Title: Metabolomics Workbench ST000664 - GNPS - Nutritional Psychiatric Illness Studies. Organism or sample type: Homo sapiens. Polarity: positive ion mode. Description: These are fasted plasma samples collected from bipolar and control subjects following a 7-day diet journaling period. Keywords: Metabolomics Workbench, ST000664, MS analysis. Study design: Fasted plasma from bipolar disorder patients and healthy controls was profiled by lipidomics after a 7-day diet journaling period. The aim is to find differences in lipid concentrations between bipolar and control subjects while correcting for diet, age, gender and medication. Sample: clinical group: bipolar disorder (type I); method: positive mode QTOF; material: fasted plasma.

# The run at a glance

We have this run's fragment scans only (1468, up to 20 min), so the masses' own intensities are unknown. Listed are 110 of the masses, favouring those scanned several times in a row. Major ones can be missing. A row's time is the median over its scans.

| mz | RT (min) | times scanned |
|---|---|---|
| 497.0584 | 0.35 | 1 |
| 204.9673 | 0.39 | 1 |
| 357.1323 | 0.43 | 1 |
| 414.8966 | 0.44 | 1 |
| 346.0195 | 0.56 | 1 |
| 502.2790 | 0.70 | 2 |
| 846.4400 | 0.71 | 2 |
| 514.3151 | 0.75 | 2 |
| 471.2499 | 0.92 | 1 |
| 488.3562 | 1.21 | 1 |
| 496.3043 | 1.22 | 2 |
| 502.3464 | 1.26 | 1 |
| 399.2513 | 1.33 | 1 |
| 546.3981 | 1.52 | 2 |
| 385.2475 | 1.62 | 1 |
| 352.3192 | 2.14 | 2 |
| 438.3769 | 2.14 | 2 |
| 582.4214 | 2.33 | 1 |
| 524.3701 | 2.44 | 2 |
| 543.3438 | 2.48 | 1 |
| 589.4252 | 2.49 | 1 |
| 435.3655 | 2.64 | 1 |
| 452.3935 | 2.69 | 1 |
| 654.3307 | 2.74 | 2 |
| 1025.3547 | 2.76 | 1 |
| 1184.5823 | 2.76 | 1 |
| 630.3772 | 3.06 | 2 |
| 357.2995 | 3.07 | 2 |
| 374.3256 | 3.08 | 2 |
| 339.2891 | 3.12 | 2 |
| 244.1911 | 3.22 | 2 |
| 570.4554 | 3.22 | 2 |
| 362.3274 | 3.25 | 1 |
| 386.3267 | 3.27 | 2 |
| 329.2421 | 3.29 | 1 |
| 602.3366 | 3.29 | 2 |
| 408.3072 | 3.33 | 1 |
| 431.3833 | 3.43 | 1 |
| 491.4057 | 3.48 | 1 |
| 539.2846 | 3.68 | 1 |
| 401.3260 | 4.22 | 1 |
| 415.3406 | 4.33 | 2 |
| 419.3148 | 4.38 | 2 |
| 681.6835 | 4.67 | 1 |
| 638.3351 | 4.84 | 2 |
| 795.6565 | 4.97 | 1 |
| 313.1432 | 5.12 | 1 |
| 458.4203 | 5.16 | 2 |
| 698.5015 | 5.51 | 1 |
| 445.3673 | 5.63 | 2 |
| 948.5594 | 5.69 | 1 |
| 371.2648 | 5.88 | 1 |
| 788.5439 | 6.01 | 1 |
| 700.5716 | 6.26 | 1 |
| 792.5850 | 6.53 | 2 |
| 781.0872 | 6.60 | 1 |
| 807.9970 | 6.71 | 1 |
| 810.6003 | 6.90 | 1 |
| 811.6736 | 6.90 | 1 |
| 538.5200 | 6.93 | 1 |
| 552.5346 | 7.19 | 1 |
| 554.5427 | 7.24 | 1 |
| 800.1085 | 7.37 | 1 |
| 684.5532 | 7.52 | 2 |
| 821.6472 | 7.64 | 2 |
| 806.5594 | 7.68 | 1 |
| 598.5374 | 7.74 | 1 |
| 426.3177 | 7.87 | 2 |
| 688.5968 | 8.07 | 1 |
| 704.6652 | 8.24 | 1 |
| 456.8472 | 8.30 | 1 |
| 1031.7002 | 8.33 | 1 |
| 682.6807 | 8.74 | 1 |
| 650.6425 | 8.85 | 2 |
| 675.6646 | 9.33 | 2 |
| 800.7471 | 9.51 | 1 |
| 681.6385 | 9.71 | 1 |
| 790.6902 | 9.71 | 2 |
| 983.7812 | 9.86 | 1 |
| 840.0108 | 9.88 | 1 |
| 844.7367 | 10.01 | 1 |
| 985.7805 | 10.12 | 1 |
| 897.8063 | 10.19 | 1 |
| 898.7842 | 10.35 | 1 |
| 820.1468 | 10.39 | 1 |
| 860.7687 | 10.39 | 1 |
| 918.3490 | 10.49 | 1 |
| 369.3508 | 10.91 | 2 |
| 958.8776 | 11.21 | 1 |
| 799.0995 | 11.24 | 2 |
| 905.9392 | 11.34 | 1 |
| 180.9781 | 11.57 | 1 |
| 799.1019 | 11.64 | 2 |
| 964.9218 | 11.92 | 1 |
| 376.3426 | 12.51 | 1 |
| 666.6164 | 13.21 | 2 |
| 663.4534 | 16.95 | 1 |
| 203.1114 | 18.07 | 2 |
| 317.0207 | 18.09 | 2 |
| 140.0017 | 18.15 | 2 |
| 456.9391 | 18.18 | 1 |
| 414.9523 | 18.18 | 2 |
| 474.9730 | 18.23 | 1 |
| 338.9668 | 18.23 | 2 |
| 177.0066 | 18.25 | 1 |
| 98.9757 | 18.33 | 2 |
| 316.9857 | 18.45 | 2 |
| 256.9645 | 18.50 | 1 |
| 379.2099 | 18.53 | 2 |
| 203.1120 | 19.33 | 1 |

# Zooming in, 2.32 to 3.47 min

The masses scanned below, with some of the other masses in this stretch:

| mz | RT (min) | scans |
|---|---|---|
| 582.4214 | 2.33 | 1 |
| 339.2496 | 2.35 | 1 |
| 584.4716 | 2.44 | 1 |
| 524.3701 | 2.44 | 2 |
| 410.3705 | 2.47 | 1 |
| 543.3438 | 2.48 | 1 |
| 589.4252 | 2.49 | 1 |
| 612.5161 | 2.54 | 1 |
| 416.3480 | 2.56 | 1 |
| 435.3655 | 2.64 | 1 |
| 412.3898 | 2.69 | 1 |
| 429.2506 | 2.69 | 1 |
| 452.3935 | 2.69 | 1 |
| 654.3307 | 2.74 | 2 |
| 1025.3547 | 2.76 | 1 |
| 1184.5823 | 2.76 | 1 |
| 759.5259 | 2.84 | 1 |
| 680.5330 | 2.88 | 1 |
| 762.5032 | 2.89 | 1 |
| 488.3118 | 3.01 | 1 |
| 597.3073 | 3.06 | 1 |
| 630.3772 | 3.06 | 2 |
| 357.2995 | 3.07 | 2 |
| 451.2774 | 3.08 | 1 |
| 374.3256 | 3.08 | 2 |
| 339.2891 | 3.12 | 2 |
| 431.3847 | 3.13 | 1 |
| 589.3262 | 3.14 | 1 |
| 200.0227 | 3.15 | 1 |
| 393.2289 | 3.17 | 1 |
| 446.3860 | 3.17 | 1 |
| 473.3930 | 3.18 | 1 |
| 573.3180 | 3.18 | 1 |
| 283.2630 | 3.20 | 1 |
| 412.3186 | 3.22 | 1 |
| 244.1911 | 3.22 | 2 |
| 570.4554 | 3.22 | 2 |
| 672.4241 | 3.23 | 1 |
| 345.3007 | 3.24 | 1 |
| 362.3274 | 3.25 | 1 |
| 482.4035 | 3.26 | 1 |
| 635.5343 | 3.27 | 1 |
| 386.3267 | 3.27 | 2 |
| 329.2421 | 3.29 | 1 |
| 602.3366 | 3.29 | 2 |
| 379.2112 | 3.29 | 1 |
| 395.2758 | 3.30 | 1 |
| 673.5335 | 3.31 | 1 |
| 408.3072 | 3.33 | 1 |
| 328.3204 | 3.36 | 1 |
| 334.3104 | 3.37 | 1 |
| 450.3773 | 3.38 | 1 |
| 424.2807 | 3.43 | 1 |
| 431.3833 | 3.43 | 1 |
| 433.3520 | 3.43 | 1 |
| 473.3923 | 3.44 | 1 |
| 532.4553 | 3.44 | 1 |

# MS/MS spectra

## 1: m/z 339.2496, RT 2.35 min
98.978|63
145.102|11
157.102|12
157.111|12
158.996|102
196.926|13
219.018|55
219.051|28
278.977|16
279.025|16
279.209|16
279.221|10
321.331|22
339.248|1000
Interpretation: No confident match or formula.

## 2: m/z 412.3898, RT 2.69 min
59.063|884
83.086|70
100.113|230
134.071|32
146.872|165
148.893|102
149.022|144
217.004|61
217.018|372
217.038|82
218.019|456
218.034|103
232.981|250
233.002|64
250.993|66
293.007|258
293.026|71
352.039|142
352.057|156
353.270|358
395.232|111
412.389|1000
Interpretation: Fragments with one fitting formula: 100.113 C6H14N+, 83.086 C6H11+.

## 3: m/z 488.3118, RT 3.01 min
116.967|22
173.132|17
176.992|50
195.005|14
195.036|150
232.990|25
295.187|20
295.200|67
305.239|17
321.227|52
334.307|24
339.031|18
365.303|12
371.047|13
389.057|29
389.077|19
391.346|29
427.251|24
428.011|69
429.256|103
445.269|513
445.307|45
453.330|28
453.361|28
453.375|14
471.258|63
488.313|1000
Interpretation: Tentatively the lipid LPE O-18:1 (C23H48NO6P, [M+Na]+).
Peak formulas, by exact mass:
- 176.992 = C3H7NaO5P+
- 445.269 = C21H43NaO6P+
- 445.307 = C22H47NaO5P+
- 488.313 = C23H48NNaO6P+ (precursor)

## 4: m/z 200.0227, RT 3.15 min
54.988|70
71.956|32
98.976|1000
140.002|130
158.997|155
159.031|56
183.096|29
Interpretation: Reads as calcium adduct ion (CaC6H10NO4+).

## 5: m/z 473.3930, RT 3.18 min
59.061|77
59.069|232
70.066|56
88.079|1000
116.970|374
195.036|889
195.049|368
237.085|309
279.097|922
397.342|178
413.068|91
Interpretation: Fragments with one fitting formula: 70.066 C4H8N+, 59.061 C2H7N2+.

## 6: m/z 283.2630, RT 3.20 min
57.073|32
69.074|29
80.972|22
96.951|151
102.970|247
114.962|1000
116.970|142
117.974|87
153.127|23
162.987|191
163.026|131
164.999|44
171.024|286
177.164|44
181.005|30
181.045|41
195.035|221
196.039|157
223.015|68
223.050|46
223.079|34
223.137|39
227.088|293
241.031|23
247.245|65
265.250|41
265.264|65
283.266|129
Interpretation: Tentative composition C18H35O2+. Much of the strong signal is not assigned to this ion.

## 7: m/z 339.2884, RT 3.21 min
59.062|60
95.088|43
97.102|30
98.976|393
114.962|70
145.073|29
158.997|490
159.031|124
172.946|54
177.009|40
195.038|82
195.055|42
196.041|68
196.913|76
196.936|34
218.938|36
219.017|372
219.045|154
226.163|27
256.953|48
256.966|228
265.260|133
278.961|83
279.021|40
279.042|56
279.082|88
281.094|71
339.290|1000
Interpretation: Tentative composition C21H39O3+. A better scan would help confirm this. Much of the strong signal is not assigned to this ion.

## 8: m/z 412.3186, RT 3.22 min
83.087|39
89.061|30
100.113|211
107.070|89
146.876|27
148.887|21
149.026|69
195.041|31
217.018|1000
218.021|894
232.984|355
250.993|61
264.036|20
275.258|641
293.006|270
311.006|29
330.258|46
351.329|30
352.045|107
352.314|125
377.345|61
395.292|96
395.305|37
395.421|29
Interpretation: Fragments with one fitting formula: 107.070 C4H11O3+, 100.113 C6H14N+.

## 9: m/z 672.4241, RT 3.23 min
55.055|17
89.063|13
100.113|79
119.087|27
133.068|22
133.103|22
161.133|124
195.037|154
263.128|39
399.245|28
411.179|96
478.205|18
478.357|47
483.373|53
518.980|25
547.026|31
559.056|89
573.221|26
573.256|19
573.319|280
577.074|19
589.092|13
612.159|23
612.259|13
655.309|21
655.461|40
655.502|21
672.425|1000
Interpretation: Fragments with one fitting formula: 161.133 C12H17+, 133.103 C10H13+, 100.113 C6H14N+, 55.055 C4H7+.

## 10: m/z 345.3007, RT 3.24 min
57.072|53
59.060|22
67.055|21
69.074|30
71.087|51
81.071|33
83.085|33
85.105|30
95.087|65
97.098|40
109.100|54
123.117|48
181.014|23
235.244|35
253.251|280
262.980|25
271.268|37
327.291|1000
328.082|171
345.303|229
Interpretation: Tentatively the lipid MG 17:0 (C20H40O4, [M+H]+). A better scan would help confirm this.
Peak formulas, by exact mass:
- 71.087 = C5H11+
- 123.117 = C9H15+
- 327.291 = C20H39O3+
- 345.303 = C20H41O4+ (precursor)

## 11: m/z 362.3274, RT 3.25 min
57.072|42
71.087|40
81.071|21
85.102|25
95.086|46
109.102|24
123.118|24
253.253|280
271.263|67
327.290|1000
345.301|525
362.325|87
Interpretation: Comes out with scan 10, and the two masses fit one molecule, C20H40O4, as [M+H]+ there and [M+NH4]+ here. Likely the lipid MG 17:0 (C20H40O4, [M+NH4]+).
Peak formulas, by exact mass:
- 95.086 = C7H11+
- 253.253 = C17H33O+
- 271.263 = C17H35O2+
- 327.290 = C20H39O3+
- 345.301 = C20H41O4+
- 362.325 = C20H44NO4+ (precursor)

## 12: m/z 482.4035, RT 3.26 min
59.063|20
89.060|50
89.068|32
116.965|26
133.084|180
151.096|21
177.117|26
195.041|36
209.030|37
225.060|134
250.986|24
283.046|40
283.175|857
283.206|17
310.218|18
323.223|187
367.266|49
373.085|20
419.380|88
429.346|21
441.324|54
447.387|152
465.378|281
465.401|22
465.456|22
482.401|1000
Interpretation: Losses from the precursor: NH3 to 465.378. Fragments with one fitting formula: 89.060 C4H9O2+.

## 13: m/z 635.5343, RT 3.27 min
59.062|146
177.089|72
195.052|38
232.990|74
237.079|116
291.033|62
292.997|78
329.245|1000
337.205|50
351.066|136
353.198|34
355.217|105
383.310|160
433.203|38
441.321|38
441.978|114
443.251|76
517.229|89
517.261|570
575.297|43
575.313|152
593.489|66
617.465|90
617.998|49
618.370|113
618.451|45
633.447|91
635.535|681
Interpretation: Tentative composition C38H71N2O5+. Another ion of the same compound would help confirm this.

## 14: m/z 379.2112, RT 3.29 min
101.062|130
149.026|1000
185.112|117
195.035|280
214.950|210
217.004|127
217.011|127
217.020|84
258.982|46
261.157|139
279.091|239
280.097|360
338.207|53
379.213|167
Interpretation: Tentative composition C21H31O6+. A better scan would help confirm this.

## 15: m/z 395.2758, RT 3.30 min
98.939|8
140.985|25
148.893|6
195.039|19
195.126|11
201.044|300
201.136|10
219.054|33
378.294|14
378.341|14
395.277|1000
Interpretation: The ion is C21H40NaO5+. Another ion of the same compound would help confirm this.

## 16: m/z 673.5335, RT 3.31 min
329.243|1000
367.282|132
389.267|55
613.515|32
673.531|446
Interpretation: Candidate ion formulas, none certain: C37H73N2O8+ 0.16.

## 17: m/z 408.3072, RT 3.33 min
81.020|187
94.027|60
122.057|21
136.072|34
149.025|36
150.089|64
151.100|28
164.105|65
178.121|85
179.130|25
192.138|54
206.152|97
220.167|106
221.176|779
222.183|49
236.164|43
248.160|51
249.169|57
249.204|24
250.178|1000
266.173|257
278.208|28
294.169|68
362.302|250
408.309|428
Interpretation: Tentative composition C24H42NO4+. A better scan would help confirm this.

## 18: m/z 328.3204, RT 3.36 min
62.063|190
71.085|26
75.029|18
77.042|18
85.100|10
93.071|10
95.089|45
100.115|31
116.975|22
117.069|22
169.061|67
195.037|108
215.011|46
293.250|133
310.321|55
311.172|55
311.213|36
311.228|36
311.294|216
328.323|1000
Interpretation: The ion is C20H42NO2+.

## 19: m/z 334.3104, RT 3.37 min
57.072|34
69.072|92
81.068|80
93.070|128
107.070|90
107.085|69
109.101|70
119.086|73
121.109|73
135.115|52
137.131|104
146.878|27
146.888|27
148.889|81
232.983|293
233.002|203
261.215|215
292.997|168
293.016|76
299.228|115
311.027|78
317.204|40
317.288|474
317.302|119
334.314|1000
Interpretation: Tentative composition C22H40NO+.

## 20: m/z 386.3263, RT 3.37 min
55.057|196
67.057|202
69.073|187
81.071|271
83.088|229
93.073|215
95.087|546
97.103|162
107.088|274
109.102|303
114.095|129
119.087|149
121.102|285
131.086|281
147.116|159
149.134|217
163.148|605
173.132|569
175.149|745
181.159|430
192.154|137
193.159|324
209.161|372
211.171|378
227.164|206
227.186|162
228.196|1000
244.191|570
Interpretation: Candidate ion formulas, none certain: C22H44NO4+ 0.78. Under C22H44NO4+: assigned product ions: 244.191 C13H26NO3+, 228.196 C13H26NO2+, 227.164 C13H23O3+, 211.171 C13H23O2+, 193.159 C13H21O+, 181.159 C12H21O+, 175.149 C13H19+, 173.132 C13H17+, 163.148 C12H19+, 147.116 C11H15+, 131.086 C10H11+, 121.102 C9H13+, 119.087 C9H11+, 109.102 C8H13+, 97.103 C7H13+, 81.071 C6H9+.

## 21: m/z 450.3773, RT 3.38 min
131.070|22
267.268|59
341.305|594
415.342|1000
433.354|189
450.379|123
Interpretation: Tentatively 3-(2,3-Dihydroxypropoxy)-2-hydroxypropyl stearate, CCCCCCCCCCCCCCCCCC(=O)OCC(O)COCC(O)CO or a related isomer (C24H48O6, [M+NH4]+).
Peak formulas, by exact mass:
- 341.305 = C21H41O3+
- 415.342 = C24H47O5+
- 433.354 = C24H49O6+
- 450.379 = C24H52NO6+ (precursor)

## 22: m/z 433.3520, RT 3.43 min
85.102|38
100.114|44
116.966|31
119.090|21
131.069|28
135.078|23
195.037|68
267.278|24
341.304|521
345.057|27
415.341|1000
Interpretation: Comes out with scan 21, and together they fit one molecule, C24H48O6, as [M+NH4]+ there and [M+H]+ here. Tentatively 3-(2,3-Dihydroxypropoxy)-2-hydroxypropyl stearate, CCCCCCCCCCCCCCCCCC(=O)OCC(O)COCC(O)CO or a related isomer (C24H48O6, [M+H]+).
Peak formulas, by exact mass:
- 341.304 = C21H41O3+
- 415.341 = C24H47O5+

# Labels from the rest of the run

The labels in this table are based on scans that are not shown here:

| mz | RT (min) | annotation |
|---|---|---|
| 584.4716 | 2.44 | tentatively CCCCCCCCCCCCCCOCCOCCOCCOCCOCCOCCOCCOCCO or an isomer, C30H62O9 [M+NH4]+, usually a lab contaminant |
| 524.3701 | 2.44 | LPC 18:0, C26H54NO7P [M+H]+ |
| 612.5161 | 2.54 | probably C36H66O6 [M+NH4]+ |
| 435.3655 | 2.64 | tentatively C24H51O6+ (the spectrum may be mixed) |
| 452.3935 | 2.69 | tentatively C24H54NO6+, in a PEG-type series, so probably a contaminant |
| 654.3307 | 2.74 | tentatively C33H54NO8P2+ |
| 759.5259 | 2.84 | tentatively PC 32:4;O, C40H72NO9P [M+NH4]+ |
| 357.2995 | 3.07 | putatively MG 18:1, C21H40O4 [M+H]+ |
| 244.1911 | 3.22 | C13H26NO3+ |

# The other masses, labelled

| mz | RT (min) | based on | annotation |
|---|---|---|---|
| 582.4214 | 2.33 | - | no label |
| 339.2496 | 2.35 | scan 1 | no label |
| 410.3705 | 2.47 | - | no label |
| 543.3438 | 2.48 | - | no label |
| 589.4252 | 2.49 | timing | probably [M+Na]+ of the molecule that gives 584.4716 (tentatively CCCCCCCCCCCCCCOCCOCCOCCOCCOCCOCCOCCOCCO or an isomer), usually a lab contaminant |
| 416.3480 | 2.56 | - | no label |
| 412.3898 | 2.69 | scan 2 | no label |
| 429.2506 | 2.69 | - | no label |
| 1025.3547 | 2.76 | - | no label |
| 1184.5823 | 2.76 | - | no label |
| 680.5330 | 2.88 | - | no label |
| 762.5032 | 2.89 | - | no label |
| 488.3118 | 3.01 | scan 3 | tentatively LPE O-18:1, C23H48NO6P [M+Na]+ |
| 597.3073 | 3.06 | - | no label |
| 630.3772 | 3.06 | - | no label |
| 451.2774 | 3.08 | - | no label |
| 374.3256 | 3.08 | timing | probably [M+NH4]+ of the molecule that gives 357.2995 (putatively MG 18:1) |
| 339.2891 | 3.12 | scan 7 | tentatively C21H39O3+ (the spectrum may be mixed) |
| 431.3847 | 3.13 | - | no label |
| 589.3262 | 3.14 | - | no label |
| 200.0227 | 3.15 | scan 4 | probably a calcium adduct ion |
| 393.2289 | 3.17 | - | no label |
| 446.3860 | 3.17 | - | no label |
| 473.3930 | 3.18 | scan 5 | no label |
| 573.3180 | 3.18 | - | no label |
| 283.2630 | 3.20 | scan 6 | tentatively C18H35O2+ (the spectrum may be mixed) |
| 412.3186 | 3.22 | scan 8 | no label |
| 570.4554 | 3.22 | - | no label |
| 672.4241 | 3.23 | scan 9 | no label |
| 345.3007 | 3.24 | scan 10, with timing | probably [M+H]+ of the molecule that gives 362.3274 (likely MG 17:0) |
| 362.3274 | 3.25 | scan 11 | likely MG 17:0, C20H40O4 [M+NH4]+ |
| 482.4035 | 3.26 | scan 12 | no label |
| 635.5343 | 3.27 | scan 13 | tentatively C38H71N2O5+ |
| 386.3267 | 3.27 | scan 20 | no label |
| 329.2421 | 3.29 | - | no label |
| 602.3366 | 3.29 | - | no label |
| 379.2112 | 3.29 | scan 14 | tentatively C21H31O6+ |
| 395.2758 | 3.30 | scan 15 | probably C21H40NaO5+ |
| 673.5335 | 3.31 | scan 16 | no label |
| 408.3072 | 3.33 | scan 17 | tentatively C24H42NO4+ |
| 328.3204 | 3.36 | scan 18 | probably C20H42NO2+ |
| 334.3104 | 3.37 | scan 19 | tentatively C22H40NO+ |
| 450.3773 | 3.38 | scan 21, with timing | probably [M+NH4]+ of the molecule that gives 433.3520 (C24H48O6), usually a lab contaminant |
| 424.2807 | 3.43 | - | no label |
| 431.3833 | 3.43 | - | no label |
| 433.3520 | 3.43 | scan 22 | tentatively 3-(2,3-Dihydroxypropoxy)-2-hydroxypropyl stearate or an isomer, C24H48O6 [M+H]+, usually a lab contaminant |
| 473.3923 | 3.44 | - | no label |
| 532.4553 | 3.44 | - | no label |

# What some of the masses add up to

- At 2.44 min, 2 masses probably come from one molecule, tentatively CCCCCCCCCCCCCCOCCOCCOCCOCCOCCOCCOCCOCCO or an isomer (C30H62O9), usually a lab contaminant: 584.4716 [M+NH4]+ and 589.4252 [M+Na]+.
- At 3.07 min, 2 masses probably come from one molecule, putatively MG 18:1 (C21H40O4): 357.2995 [M+H]+ and 374.3256 [M+NH4]+.
- At 3.25 min, 2 masses probably come from one molecule, likely MG 17:0 (C20H40O4): 362.3274 [M+NH4]+ and 345.3007 [M+H]+.
- At 3.43 min, 2 masses probably come from one molecule, tentatively 3-(2,3-Dihydroxypropoxy)-2-hydroxypropyl stearate or an isomer (C24H48O6), usually a lab contaminant: 433.3520 [M+H]+ and 450.3773 [M+NH4]+.